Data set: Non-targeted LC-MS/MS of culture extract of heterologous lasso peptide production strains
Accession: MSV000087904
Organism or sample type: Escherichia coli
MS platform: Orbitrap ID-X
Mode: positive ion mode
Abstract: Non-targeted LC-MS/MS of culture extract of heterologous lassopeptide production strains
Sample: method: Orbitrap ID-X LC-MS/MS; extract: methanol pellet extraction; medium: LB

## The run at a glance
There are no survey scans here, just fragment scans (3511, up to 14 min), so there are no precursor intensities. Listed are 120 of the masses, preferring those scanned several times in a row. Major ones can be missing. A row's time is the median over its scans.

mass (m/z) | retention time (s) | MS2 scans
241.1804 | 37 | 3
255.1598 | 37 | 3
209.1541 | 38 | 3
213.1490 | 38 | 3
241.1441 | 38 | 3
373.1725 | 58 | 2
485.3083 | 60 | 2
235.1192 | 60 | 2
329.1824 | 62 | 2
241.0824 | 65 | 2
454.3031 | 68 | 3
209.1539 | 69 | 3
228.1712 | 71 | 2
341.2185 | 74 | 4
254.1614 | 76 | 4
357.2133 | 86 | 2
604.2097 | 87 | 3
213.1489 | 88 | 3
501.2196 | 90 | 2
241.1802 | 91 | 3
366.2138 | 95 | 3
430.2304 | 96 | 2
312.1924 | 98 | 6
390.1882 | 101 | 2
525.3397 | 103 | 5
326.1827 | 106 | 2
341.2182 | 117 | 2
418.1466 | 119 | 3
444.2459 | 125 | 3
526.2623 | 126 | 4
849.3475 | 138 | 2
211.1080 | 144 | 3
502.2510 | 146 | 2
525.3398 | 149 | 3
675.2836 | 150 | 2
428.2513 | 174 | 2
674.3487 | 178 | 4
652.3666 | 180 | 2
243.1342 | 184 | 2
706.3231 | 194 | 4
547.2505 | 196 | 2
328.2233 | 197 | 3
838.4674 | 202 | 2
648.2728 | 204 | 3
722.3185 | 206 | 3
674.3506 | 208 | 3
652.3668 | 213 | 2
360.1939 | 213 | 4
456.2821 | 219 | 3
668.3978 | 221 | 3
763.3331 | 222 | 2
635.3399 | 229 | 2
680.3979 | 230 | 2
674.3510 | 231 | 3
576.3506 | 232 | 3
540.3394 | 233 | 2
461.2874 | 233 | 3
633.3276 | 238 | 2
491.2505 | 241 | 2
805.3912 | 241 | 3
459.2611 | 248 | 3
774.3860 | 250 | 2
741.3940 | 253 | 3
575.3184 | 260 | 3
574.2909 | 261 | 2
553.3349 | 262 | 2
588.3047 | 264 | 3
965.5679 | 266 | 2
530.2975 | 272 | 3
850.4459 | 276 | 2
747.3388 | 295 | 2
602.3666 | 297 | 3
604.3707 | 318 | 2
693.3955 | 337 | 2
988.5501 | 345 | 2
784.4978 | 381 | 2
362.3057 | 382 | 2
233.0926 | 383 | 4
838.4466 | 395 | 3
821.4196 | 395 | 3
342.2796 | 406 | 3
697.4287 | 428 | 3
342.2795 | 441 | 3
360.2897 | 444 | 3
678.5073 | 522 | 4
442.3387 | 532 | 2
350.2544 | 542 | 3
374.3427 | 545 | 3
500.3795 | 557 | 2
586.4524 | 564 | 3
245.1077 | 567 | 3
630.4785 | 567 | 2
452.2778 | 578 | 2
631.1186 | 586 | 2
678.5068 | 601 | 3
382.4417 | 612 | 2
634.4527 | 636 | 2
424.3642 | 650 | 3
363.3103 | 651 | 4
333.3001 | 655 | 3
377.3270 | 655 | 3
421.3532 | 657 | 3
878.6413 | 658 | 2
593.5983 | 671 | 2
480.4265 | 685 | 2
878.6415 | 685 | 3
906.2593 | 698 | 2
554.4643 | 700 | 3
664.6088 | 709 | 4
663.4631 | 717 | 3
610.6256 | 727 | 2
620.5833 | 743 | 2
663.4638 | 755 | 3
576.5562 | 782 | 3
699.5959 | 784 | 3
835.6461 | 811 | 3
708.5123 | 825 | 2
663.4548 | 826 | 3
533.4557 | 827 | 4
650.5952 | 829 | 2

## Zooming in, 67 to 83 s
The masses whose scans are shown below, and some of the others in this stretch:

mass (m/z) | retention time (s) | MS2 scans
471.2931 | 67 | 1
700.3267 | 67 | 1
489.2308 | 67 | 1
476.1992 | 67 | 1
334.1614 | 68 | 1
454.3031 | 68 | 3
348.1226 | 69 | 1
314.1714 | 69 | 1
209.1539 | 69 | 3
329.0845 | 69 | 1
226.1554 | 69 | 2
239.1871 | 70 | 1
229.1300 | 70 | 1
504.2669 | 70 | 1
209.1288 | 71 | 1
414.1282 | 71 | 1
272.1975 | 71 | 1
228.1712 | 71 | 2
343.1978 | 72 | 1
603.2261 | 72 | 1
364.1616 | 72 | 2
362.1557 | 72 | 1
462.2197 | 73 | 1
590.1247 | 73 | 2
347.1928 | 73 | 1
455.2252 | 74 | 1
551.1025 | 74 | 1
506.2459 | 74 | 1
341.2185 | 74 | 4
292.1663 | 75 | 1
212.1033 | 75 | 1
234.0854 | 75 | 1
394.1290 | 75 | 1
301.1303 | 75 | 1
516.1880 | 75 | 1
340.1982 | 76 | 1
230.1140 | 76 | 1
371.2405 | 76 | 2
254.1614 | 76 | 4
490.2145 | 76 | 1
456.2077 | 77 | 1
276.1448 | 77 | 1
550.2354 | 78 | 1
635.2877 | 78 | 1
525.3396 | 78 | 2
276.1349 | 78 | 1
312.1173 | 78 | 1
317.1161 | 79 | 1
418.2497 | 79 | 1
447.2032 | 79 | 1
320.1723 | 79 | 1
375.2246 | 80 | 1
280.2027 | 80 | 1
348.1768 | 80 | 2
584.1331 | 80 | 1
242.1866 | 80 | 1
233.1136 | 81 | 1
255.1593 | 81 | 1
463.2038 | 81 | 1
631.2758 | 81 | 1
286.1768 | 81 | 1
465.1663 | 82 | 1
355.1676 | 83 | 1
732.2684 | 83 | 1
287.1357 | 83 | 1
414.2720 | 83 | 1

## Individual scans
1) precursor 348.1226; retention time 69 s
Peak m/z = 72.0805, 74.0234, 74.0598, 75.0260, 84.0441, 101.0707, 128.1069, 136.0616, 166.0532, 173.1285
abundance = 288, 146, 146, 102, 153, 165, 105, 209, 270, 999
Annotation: Ion C13H22N3O6S+, likely [M+H-H2O]+ of C13H23N3O7S; structure open. A better scan would help confirm this.
Fragment ions:
  173.1285: C8H17N2O2+
  166.0532: C5H12NO3S+
  128.1069: C7H14NO+
  101.0707: C4H9N2O+
  84.0441: C4H6NO+
  75.0260: C3H7S+
  74.0598: C3H8NO+
  74.0234: C2H4NO2+
  72.0805: C4H10N+

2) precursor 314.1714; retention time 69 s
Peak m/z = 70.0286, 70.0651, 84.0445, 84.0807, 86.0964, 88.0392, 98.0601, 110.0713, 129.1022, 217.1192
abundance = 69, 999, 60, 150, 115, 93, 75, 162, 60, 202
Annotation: Tentative composition C14H24N3O5+.
Fragment ions:
  129.1022: C6H13N2O+
  110.0713: C5H8N3+
  98.0601: C5H8NO+
  88.0392: C3H6NO2+
  86.0964: C5H12N+
  84.0807: C5H10N+
  84.0445: C4H6NO+
  70.0651: C4H8N+
  70.0286: C3H4NO+

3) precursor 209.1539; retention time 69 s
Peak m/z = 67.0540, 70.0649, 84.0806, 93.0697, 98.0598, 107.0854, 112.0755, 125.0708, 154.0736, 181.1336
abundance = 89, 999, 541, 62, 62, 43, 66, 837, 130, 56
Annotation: By mass alone: 93.0697 C7H9+, 67.0540 C5H7+. Formula: undetermined. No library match.

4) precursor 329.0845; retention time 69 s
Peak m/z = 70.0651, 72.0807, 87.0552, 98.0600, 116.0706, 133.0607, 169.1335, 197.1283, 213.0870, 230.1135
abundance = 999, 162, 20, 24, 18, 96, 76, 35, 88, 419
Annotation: By mass alone: 72.0807 C4H10N+, 70.0651 C4H8N+. Often a marker: 70.0651 (proline immonium); isomers are possible. Formula: undetermined. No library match.

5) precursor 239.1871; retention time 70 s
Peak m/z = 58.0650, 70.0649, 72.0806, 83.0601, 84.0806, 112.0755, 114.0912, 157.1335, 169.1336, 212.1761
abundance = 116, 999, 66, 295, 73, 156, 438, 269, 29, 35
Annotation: Tentative composition C12H23N4O+.
Fragment ions:
  157.1335: C8H17N2O+ (C4H6N2 lost)
  114.0912: C6H12NO+
  112.0755: C6H10NO+
  84.0806: C5H10N+
  83.0601: C4H7N2+
  72.0806: C4H10N+
  70.0649: C4H8N+
  58.0650: C3H8N+

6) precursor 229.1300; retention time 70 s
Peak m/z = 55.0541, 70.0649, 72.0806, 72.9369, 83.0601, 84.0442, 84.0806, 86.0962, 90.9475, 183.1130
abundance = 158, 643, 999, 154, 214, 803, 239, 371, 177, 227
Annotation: Ion C9H17N4O3+, likely [M+H]+ of C9H16N4O3; structure open.
Possible structures for C9H16N4O3 [M+H]+ (probability):
  CC(C)C(NC(=O)CCCN=[N+]=[N-])C(=O)O (in silico) 16%
  something else 84%
Fragment ions:
  86.0962: C5H12N+
  84.0806: C5H10N+
  84.0442: C4H6NO+
  83.0601: C4H7N2+
  72.0806: C4H10N+
  70.0649: C4H8N+
  55.0541: C4H7+

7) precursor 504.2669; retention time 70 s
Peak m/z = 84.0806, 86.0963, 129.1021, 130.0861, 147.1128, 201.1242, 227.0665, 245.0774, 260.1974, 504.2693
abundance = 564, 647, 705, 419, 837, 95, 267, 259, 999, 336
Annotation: Ion C21H38N5O9+, likely [M+H]+ of C21H37N5O9; structure open.
Possible structures for C21H37N5O9 [M+H]+ (probability):
  CCC(C)C(NC(=O)C(CC(=O)O)NC(=O)C(N)CCC(=O)O)C(=O)NC(CCCCN)C(=O)O (in silico) 15%
  something else 85%
Fragment ions:
  504.2693: precursor
  260.1974: C12H26N3O3+
  245.0774: C9H13N2O6+
  227.0665: C9H11N2O5+
  201.1242: C9H17N2O3+
  147.1128: C6H15N2O2+
  130.0861: C6H12NO2+
  129.1021: C6H13N2O+
  86.0963: C5H12N+
  84.0806: C5H10N+

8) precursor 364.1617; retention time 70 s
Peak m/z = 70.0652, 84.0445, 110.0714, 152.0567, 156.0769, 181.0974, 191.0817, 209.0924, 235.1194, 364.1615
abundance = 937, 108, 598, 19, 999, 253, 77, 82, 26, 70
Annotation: Ion C16H22N5O5+, likely [M+H]+ of C16H21N5O5; structure open.
Possible structures (probability):
  O=C1CCC(C(=O)N2CCCC2C(=O)NC(Cc2cnc[nH]2)C(=O)O)N1 as [M+H]+ (in silico) 17%
  NC(CCC(=O)O)C(=O)N1CCCC1C(=O)NC(Cc1cnc[nH]1)C(=O)O as [M+H-H2O]+ 8%
  O=C1CCC(C(=O)NC(CC2C=NC=N2)C(=O)N2CCCC2C(=O)O)N1 as [M+H]+ 3%
  something else 72%
Fragment ions:
  364.1615: precursor
  209.0924: C10H13N2O3+
  191.0817: C10H11N2O2+
  181.0974: C9H13N2O2+
  156.0769: C6H10N3O2+
  110.0714: C5H8N3+
  84.0445: C4H6NO+
  70.0652: C4H8N+

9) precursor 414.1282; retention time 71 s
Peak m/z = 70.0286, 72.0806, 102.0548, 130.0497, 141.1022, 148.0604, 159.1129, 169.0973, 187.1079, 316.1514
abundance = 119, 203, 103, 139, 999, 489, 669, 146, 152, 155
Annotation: Ion C13H25N3O10P+, likely [M+H]+ of C13H24N3O10P; structure open.
Possible structures for C13H24N3O10P [M+H]+ (probability):
  CC(C)C(NC(=O)C(N)COP(=O)(O)O)C(=O)NC(CCC(=O)O)C(=O)O (in silico) 21%
  something else 79%
Fragment ions:
  316.1514: C13H22N3O6+ (H3PO4 lost)
  187.1079: C8H15N2O3+
  169.0973: C8H13N2O2+
  159.1129: C7H15N2O2+
  148.0604: C5H10NO4+
  141.1022: C7H13N2O+
  130.0497: C5H8NO3+
  102.0548: C4H8NO2+
  72.0806: C4H10N+
  70.0286: C3H4NO+

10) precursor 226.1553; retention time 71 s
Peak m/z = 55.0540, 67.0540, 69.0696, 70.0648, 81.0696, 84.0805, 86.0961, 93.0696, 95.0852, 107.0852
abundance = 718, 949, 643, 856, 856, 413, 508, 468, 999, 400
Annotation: Tentative composition C11H20N3O2+. Another ion of the same compound would help confirm this.
Fragment ions:
  107.0852: C8H11+
  95.0852: C7H11+
  93.0696: C7H9+
  86.0961: C5H12N+
  84.0805: C5H10N+
  81.0696: C6H9+
  70.0648: C4H8N+
  69.0696: C5H9+
  67.0540: C5H7+
  55.0540: C4H7+

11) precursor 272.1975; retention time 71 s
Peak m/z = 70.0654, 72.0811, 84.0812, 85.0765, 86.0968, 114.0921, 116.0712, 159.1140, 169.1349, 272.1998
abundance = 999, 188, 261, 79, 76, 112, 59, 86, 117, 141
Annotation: Tentative composition C13H26N3O3+. Another ion of the same compound would help confirm this.
Fragment ions:
  272.1998: precursor
  116.0712: C5H10NO2+
  114.0921: C6H12NO+
  86.0968: C5H12N+
  85.0765: C4H9N2+
  84.0812: C5H10N+
  72.0811: C4H10N+
  70.0654: C4H8N+

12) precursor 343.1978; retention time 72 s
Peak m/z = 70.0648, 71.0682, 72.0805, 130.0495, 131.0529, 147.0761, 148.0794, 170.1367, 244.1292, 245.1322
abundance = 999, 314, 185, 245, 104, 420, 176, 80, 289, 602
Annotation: Tentatively Val-Pro-Gln, CC(C)C(N)C(=O)N1CCCC1C(=O)NC(CCC(N)=O)C(=O)O or a related isomer (C15H26N4O5, [M+H]+).
Fragment ions:
  244.1292: C10H18N3O4+ (C5H9NO lost)
  147.0761: C5H11N2O3+
  130.0495: C5H8NO3+
  72.0805: C4H10N+
  70.0648: C4H8N+

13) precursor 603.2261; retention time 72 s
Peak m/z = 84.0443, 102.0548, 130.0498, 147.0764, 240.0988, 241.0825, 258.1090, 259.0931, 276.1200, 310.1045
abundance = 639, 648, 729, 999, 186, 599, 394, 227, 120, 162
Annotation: Ion C23H35N6O13+, likely [M+H]+ of C23H34N6O13; structure open.
Fragment ions:
  258.1090: C10H16N3O5+
  147.0764: C5H11N2O3+
  130.0498: C5H8NO3+
  102.0548: C4H8NO2+
  84.0443: C4H6NO+

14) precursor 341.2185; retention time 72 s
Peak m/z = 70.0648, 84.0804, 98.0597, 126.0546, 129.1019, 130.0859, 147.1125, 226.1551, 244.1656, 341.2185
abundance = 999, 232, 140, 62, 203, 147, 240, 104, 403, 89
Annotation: Level 2: prolylprolyllysine | C16H28N4O4 | [M+H]+ | O=C(C1CCCN1)N1CCCC1C(=O)NC(CCCCN)C(=O)O.
Fragment ions:
  341.2185: precursor
  244.1656: C11H22N3O3+ (piece *N1CCCC1C(=O)NC(CCCCN)C(=O)O)
  226.1551: C11H20N3O2+
  147.1125: C6H15N2O2+ (piece *NC(CCCCN)C(=O)O)
  130.0859: C6H12NO2+ (piece *C(CCCCN)C(=O)O)
  129.1019: C6H13N2O+
  126.0546: C6H8NO2+
  98.0597: C5H8NO+ (piece *C(=O)C1CCCN1)
  84.0804: C5H10N+
  70.0648: C4H8N+ pyrrolinium (proline/pyrrolidine immonium)

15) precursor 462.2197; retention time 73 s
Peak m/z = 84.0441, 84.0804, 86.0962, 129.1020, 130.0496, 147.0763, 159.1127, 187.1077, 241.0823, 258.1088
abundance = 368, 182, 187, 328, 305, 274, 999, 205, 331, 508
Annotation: Ion C18H32N5O9+, likely [M+H]+ of C18H31N5O9; structure open.
Possible structures for C18H31N5O9 [M+H]+ (probability):
  CC(C)C(NC(=O)C(N)CO)C(=O)NC(CCC(=O)O)C(=O)NC(CCC(N)=O)C(=O)O (in silico) 13%
  something else 87%
Fragment ions:
  258.1088: C10H16N3O5+
  241.0823: C10H13N2O5+
  187.1077: C8H15N2O3+
  159.1127: C7H15N2O2+
  147.0763: C5H11N2O3+
  130.0496: C5H8NO3+
  129.1020: C6H13N2O+
  86.0962: C5H12N+
  84.0804: C5H10N+
  84.0441: C4H6NO+

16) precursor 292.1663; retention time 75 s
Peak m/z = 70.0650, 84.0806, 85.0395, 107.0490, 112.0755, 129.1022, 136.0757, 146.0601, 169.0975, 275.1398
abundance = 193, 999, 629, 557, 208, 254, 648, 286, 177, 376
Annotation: The ion is C15H22N3O3+.
Fragment ions:
  275.1398: C15H19N2O3+ (NH3 lost)
  169.0975: C8H13N2O2+
  146.0601: C9H8NO+
  136.0757: C8H10NO+
  129.1022: C6H13N2O+
  112.0755: C6H10NO+
  107.0490: C7H7O+
  85.0395: C3H5N2O+
  84.0806: C5H10N+
  70.0650: C4H8N+

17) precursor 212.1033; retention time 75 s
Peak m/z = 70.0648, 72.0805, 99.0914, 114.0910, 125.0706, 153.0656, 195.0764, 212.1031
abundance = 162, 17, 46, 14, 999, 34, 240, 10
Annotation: Ion C9H14N3O3+, likely [M+H]+ of C9H13N3O3; structure open.
Possible structures for C9H13N3O3 [M+H]+ (probability):
  NC(=O)CC1NC(=O)C2CCCN2C1=O (in silico) 12%
  something else 88%
Fragment ions:
  212.1031: precursor
  195.0764: C9H11N2O3+ (NH3 lost)
  125.0706: C6H9N2O+ (C3H5NO2 lost)
  99.0914: C5H11N2+
  70.0648: C4H8N+

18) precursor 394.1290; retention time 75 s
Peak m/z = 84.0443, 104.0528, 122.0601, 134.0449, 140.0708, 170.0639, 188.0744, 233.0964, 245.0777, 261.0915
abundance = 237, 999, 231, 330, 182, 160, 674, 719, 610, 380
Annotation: Ion C14H24N3O8S+, likely [M+H]+ of C14H23N3O8S; structure open.
Possible structures for C14H23N3O8S [M+H]+ (probability):
  Met-Glu-Asp, CSCCC(N)C(=O)NC(CCC(=O)O)C(=O)NC(CC(=O)O)C(=O)O 47%
  something else 53%
Fragment ions:
  245.0777: C9H13N2O6+
  188.0744: C8H14NO2S+
  170.0639: C8H12NOS+
  140.0708: C7H10NO2+
  134.0449: C4H8NO4+
  122.0601: C7H8NO+
  104.0528: C4H10NS+
  84.0443: C4H6NO+

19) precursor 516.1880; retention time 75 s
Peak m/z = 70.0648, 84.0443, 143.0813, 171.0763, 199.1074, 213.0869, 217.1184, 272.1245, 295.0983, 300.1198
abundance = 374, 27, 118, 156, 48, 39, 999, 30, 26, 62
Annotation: By mass alone: 171.0763 C7H11N2O3+, 143.0813 C6H11N2O2+, 70.0648 C4H8N+. Often a marker: 70.0648 (proline immonium); isomers are possible. Formula: undetermined. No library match.

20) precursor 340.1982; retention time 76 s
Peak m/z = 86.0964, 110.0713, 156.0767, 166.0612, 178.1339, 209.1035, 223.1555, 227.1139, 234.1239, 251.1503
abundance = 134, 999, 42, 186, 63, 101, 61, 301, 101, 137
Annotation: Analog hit: Histidinyl-Isoleucine | CCC(C)C(NC(=O)C(N)Cc1cnc[nH]1)C(=O)O | [M+H]+ | delta +71.0371 | +C3H5NO. So [M+H]+ of C15H25N5O4. Reads as an alanine-size residue added. The formula is firmer than the structure.
Fragment ions:
  251.1503: C12H19N4O2+ (C3H7NO2 lost)
  227.1139: C9H15N4O3+
  223.1555: C11H19N4O+
  209.1035: C9H13N4O2+
  178.1339: C10H16N3+
  166.0612: C7H8N3O2+
  156.0767: C6H10N3O2+
  110.0713: C5H8N3+
  86.0964: C5H12N+

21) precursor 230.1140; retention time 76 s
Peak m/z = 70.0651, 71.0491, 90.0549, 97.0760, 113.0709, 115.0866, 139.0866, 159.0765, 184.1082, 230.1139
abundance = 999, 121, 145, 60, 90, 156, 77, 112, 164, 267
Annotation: The ion is C9H16N3O4+. Likely class: Carboxylic acids and derivatives. Possibly formed in the source.
Fragment ions:
  230.1139: precursor
  184.1082: C8H14N3O2+ (CH2O2 lost)
  159.0765: C6H11N2O3+ (C3H5NO lost)
  139.0866: C7H11N2O+ (C2H5NO3 lost)
  115.0866: C5H11N2O+
  113.0709: C5H9N2O+
  97.0760: C5H9N2+
  90.0549: C3H8NO2+
  71.0491: C4H7O+
  70.0651: C4H8N+

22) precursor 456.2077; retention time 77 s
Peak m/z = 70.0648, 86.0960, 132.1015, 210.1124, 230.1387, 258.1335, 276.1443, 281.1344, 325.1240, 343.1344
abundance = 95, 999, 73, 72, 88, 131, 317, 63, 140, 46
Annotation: Ion C18H34NO12+, likely [M+H]+ of C18H33NO12; structure open. Likely class: Saccharolipids.
Fragment ions:
  276.1443: C12H22NO6+
  258.1335: C12H20NO5+
  230.1387: C11H20NO4+
  210.1124: C11H16NO3+
  132.1015: C6H14NO2+
  86.0960: C5H12N+
  70.0648: C4H8N+

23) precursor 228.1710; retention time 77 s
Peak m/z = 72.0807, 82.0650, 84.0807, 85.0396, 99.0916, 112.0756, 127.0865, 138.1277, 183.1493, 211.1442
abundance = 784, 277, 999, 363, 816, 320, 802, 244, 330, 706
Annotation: The ion is C11H22N3O2+.
Possible structures for C11H21N3O2 [M+H]+ (probability):
  3-(4-aminobutyl)-6-propan-2-ylpiperazine-2,5-dione, CC(C)C1NC(=O)C(CCCCN)NC1=O (in silico) 10%
  something else 90%
Fragment ions:
  211.1442: C11H19N2O2+ (NH3 lost)
  183.1493: C10H19N2O+ (CH3NO lost)
  138.1277: C9H16N+ (C2H6N2O2 lost)
  127.0865: C6H11N2O+
  112.0756: C6H10NO+
  99.0916: C5H11N2+
  85.0396: C3H5N2O+
  84.0807: C5H10N+
  82.0650: C5H8N+
  72.0807: C4H10N+

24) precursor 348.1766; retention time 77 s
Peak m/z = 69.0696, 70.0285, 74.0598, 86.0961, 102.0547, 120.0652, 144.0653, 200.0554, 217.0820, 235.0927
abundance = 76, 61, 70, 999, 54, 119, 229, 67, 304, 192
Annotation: Ion C14H26N3O7+, likely [M+H]+ of C14H25N3O7; structure open.
Fragment ions:
  235.0927: C8H15N2O6+
  217.0820: C8H13N2O5+
  200.0554: C8H10NO5+
  144.0653: C6H10NO3+
  120.0652: C4H10NO3+
  102.0547: C4H8NO2+
  86.0961: C5H12N+
  74.0598: C3H8NO+
  70.0285: C3H4NO+
  69.0696: C5H9+

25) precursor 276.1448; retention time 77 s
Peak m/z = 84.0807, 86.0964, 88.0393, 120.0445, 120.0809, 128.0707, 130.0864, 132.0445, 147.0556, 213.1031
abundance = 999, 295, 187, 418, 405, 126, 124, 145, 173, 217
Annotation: The ion is C12H22NO6+.
Fragment ions:
  132.0445: C8H6NO+
  130.0864: C6H12NO2+
  128.0707: C6H10NO2+
  120.0809: C8H10N+
  120.0445: C7H6NO+
  88.0393: C3H6NO2+
  86.0964: C5H12N+
  84.0807: C5H10N+

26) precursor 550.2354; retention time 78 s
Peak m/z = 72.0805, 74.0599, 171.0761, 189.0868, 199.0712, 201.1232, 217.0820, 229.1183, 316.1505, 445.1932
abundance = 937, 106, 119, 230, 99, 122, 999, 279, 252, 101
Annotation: Ion C21H36N5O12+, likely [M+H]+ of C21H35N5O12; structure open.
Possible structures for C21H35N5O12 [M+H]+ (probability):
  CC(C)C(NC(=O)C(CC(=O)O)NC(=O)C(N)C(C)O)C(=O)NC(CCC(=O)O)C(=O)NC(CO)C(=O)O (in silico) 11%
  something else 89%
Fragment ions:
  445.1932: C18H29N4O9+
  316.1505: C13H22N3O6+
  229.1183: C10H17N2O4+
  217.0820: C8H13N2O5+
  201.1232: C9H17N2O3+
  199.0712: C8H11N2O4+
  189.0868: C7H13N2O4+
  171.0761: C7H11N2O3+
  74.0599: C3H8NO+
  72.0805: C4H10N+

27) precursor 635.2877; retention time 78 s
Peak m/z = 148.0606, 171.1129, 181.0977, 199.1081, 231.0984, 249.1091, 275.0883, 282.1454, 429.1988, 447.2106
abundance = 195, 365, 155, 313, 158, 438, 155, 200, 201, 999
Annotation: By mass alone: 171.1129 C8H15N2O2+, 148.0606 C5H10NO4+. Formula: undetermined. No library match.

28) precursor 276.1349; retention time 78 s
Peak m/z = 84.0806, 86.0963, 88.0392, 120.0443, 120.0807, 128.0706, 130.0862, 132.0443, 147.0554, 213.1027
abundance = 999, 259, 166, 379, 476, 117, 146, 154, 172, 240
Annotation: Tentative composition C14H18N3O3+.
Fragment ions:
  213.1027: C13H13N2O+ (CH5NO2 lost)
  147.0554: C8H7N2O+
  132.0443: C8H6NO+
  130.0862: C6H12NO2+
  128.0706: C6H10NO2+
  120.0807: C8H10N+
  120.0443: C7H6NO+
  88.0392: C3H6NO2+
  86.0963: C5H12N+
  84.0806: C5H10N+

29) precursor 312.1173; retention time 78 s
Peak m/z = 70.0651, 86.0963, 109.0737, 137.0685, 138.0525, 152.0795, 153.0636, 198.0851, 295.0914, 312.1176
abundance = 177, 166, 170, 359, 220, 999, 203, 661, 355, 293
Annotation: Ion C11H19N3NaO6+, likely [M+Na]+ of C11H19N3O6; structure open.
Possible structures for C11H19N3O6 [M+Na]+ (probability):
  NC(=O)NCCCC(NC(=O)CCCC(=O)O)C(=O)O (in silico) 18%
  something else 82%
Fragment ions:
  312.1176: precursor
  198.0851: C6H13N3NaO3+
  153.0636: C5H10N2NaO2+
  152.0795: C5H11N3NaO+
  138.0525: C5H9NNaO2+
  137.0685: C5H10N2NaO+
  109.0737: C4H10N2Na+
  86.0963: C5H12N+
  70.0651: C4H8N+

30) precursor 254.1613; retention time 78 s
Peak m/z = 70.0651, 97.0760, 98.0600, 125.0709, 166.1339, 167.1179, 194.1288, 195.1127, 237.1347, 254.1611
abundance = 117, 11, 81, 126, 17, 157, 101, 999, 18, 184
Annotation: The ion is C11H20N5O2+.
Fragment ions:
  254.1611: precursor
  195.1127: C10H15N2O2+ (CH5N3 lost)
  194.1288: C10H16N3O+ (CH4N2O lost)
  167.1179: C9H15N2O+ (C2H5N3O lost)
  125.0709: C6H9N2O+
  98.0600: C5H8NO+
  70.0651: C4H8N+

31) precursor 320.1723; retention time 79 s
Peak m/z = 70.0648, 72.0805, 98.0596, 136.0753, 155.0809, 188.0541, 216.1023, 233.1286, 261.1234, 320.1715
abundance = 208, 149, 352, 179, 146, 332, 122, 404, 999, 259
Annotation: Ion C15H22N5O3+, likely [M+H]+ of C15H21N5O3; structure open.
Possible structures for C15H21N5O3 [M+H]+ (probability):
  N=C(N)NCCCC1NC(=O)C(Cc2ccc(O)cc2)NC1=O 50%
  something else 50%
Fragment ions:
  320.1715: precursor
  261.1234: C14H17N2O3+ (CH5N3 lost)
  233.1286: C13H17N2O2+ (C2H5N3O lost)
  216.1023: C13H14NO2+
  155.0809: C7H11N2O2+
  136.0753: C8H10NO+
  98.0596: C5H8NO+
  72.0805: C4H10N+
  70.0648: C4H8N+

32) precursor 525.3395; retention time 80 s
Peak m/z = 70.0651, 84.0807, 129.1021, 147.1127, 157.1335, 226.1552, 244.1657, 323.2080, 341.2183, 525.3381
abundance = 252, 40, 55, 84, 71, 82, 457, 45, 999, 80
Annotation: Ion C25H45N6O6+, likely [M+H]+ of C25H44N6O6; structure open.
Possible structures for C25H44N6O6 [M+H]+ (probability):
  CCC(C)C(NC(=O)C(C)N)C(=O)N1CCCC1C(=O)N1CCCC1C(=O)NC(CCCCN)C(=O)O (in silico) 15%
  CC(C)CC(NC(=O)C(C)N)C(=O)N1CCCC1C(=O)N1CCCC1C(=O)NC(CCCCN)C(=O)O (in silico) 9%
  something else 76%
Fragment ions:
  525.3381: precursor
  341.2183: C16H29N4O4+
  323.2080: C16H27N4O3+
  244.1657: C11H22N3O3+
  226.1552: C11H20N3O2+
  157.1335: C8H17N2O+
  147.1127: C6H15N2O2+
  129.1021: C6H13N2O+
  70.0651: C4H8N+

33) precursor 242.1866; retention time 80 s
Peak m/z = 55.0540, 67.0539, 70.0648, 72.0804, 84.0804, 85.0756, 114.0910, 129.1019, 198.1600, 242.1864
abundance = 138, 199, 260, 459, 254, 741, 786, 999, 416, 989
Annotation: Tentative composition C12H24N3O2+.
Fragment ions:
  242.1864: precursor
  198.1600: C10H20N3O+ (C2H4O lost)
  129.1019: C6H13N2O+
  114.0910: C6H12NO+
  85.0756: C4H9N2+
  84.0804: C5H10N+
  72.0804: C4H10N+
  70.0648: C4H8N+
  67.0539: C5H7+
  55.0540: C4H7+

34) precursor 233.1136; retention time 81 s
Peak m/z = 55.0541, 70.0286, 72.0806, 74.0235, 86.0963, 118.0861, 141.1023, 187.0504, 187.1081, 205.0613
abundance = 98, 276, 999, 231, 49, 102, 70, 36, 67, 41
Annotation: Tentatively Aspartyl-Valine, CC(C)C(NC(=O)C(N)CC(=O)O)C(=O)O or a related isomer (C9H16N2O5, [M+H]+).
Possible structures for C9H16N2O5 [M+H]+ (probability):
  CC(C)C(NC(=O)CC(N)C(=O)O)C(=O)O 13%
  Aspartyl-Valine, CC(C)C(NC(=O)C(N)CC(=O)O)C(=O)O 13%
  something else 74%
Fragment ions:
  187.1081: C8H15N2O3+ (CH2O2 lost)
  141.1023: C7H13N2O+ (C2H4O4 lost)
  118.0861: C5H12NO2+
  86.0963: C5H12N+
  74.0235: C2H4NO2+
  72.0806: C4H10N+
  70.0286: C3H4NO+
  55.0541: C4H7+

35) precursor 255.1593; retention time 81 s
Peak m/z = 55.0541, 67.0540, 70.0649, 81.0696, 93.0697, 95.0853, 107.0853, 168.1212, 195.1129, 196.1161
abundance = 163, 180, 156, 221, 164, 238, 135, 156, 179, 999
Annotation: By mass alone: 107.0853 C8H11+, 95.0853 C7H11+, 93.0697 C7H9+, 81.0696 C6H9+, 70.0649 C4H8N+, 67.0540 C5H7+, 55.0541 C4H7+. Often a marker: 70.0649 (proline immonium); isomers are possible. Formula: undetermined. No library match.

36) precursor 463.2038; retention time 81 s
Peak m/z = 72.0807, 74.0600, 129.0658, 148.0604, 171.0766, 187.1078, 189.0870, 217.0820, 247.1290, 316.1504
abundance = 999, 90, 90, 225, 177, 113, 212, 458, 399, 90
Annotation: Ion C18H31N4O10+, likely [M+H]+ of C18H30N4O10; structure open.
Possible structures for C18H30N4O10 [M+H]+ (probability):
  CC(C)C(NC(=O)C(CC(=O)O)NC(=O)C(N)C(C)O)C(=O)NC(CCC(=O)O)C(=O)O (in silico) 21%
  something else 79%
Fragment ions:
  316.1504: C13H22N3O6+
  247.1290: C10H19N2O5+
  217.0820: C8H13N2O5+
  189.0870: C7H13N2O4+
  187.1078: C8H15N2O3+
  171.0766: C7H11N2O3+
  148.0604: C5H10NO4+
  129.0658: C5H9N2O2+
  74.0600: C3H8NO+
  72.0807: C4H10N+

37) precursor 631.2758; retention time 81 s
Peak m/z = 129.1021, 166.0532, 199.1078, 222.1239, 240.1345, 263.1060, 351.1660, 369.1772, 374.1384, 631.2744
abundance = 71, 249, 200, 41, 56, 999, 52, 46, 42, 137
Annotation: Ion C26H43N6O10S+, likely [M+H]+ of C26H42N6O10S; structure open.
Possible structures for C26H42N6O10S [M+H]+ (probability):
  CS(=O)CCC(NC(=O)C1CCCN1C(=O)C(CCC(=O)O)NC(=O)C(CCCCN)NC(=O)C1CCC(=O)N1)C(=O)O (in silico) 23%
  something else 77%
Fragment ions:
  631.2744: precursor
  369.1772: C16H25N4O6+
  240.1345: C11H18N3O3+
  222.1239: C11H16N3O2+
  199.1078: C9H15N2O3+
  166.0532: C5H12NO3S+
  129.1021: C6H13N2O+

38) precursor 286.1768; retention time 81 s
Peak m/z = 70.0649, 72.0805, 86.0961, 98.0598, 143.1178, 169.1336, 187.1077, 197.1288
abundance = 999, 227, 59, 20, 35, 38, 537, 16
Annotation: Ion C13H24N3O4+, likely [M+H]+ of C13H23N3O4; structure open.
Possible structures for C13H23N3O4 [M+H]+ (probability):
  Val-Pro-Ala, CC(NC(=O)C1CCCN1C(=O)C(N)C(C)C)C(=O)O 46%
  something else 54%
Fragment ions:
  187.1077: C8H15N2O3+ (C5H9NO lost)
  86.0961: C5H12N+
  72.0805: C4H10N+
  70.0649: C4H8N+

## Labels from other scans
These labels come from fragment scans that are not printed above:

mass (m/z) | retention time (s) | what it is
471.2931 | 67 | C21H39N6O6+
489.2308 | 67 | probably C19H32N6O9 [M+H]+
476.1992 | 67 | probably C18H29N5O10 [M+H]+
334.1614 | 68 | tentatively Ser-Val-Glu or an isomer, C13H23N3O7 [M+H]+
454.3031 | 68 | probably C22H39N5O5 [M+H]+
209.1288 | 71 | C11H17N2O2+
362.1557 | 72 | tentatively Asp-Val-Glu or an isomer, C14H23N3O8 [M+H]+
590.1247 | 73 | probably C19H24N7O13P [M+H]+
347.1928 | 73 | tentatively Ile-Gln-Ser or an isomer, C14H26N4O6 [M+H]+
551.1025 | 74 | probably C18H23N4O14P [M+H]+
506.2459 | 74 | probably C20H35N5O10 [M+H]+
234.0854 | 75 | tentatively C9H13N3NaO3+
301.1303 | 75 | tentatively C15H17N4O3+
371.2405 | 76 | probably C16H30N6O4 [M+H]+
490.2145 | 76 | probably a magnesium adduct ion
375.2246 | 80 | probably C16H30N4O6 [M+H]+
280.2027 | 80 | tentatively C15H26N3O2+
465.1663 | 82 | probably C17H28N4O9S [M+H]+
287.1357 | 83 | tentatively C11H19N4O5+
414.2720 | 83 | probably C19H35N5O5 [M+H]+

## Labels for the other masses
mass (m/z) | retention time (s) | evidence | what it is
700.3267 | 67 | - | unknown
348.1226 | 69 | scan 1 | probably C13H23N3O7S [M+H-H2O]+
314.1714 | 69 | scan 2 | tentatively C14H24N3O5+
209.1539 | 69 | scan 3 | unknown
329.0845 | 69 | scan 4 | unknown
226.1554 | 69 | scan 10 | tentatively C11H20N3O2+
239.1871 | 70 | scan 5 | tentatively C12H23N4O+
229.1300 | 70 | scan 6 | probably C9H16N4O3 [M+H]+
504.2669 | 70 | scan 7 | probably C21H37N5O9 [M+H]+
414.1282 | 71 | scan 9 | probably C13H24N3O10P [M+H]+
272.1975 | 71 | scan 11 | tentatively C13H26N3O3+
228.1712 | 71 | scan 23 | C11H22N3O2+
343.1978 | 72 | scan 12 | tentatively Val-Pro-Gln or an isomer, C15H26N4O5 [M+H]+
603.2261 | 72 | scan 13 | probably C23H34N6O13 [M+H]+
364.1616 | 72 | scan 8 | probably C16H21N5O5 [M+H]+
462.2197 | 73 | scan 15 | probably C18H31N5O9 [M+H]+
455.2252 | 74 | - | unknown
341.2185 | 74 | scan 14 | putatively prolylprolyllysine, C16H28N4O4 [M+H]+
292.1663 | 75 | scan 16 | C15H22N3O3+
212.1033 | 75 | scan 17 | probably C9H13N3O3 [M+H]+
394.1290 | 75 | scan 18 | probably C14H23N3O8S [M+H]+
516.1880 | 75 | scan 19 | unknown
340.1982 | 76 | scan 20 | probably C15H25N5O4 [M+H]+
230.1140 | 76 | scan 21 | C9H16N3O4+
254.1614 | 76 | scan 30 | C11H20N5O2+
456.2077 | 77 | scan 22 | probably C18H33NO12 [M+H]+
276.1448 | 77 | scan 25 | C12H22NO6+
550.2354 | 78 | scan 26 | probably C21H35N5O12 [M+H]+
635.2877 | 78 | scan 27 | unknown
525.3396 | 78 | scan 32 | probably C25H44N6O6 [M+H]+
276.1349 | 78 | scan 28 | tentatively C14H18N3O3+
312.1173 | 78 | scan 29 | probably C11H19N3O6 [M+Na]+
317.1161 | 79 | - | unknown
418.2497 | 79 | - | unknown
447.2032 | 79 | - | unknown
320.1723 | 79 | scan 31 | probably C15H21N5O3 [M+H]+
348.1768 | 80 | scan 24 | probably C14H25N3O7 [M+H]+
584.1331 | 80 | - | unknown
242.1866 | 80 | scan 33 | tentatively C12H24N3O2+
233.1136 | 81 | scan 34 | tentatively Aspartyl-Valine or an isomer, C9H16N2O5 [M+H]+
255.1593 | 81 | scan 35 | unknown
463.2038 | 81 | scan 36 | probably C18H30N4O10 [M+H]+
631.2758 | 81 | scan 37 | probably C26H42N6O10S [M+H]+
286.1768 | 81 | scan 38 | probably C13H23N3O4 [M+H]+
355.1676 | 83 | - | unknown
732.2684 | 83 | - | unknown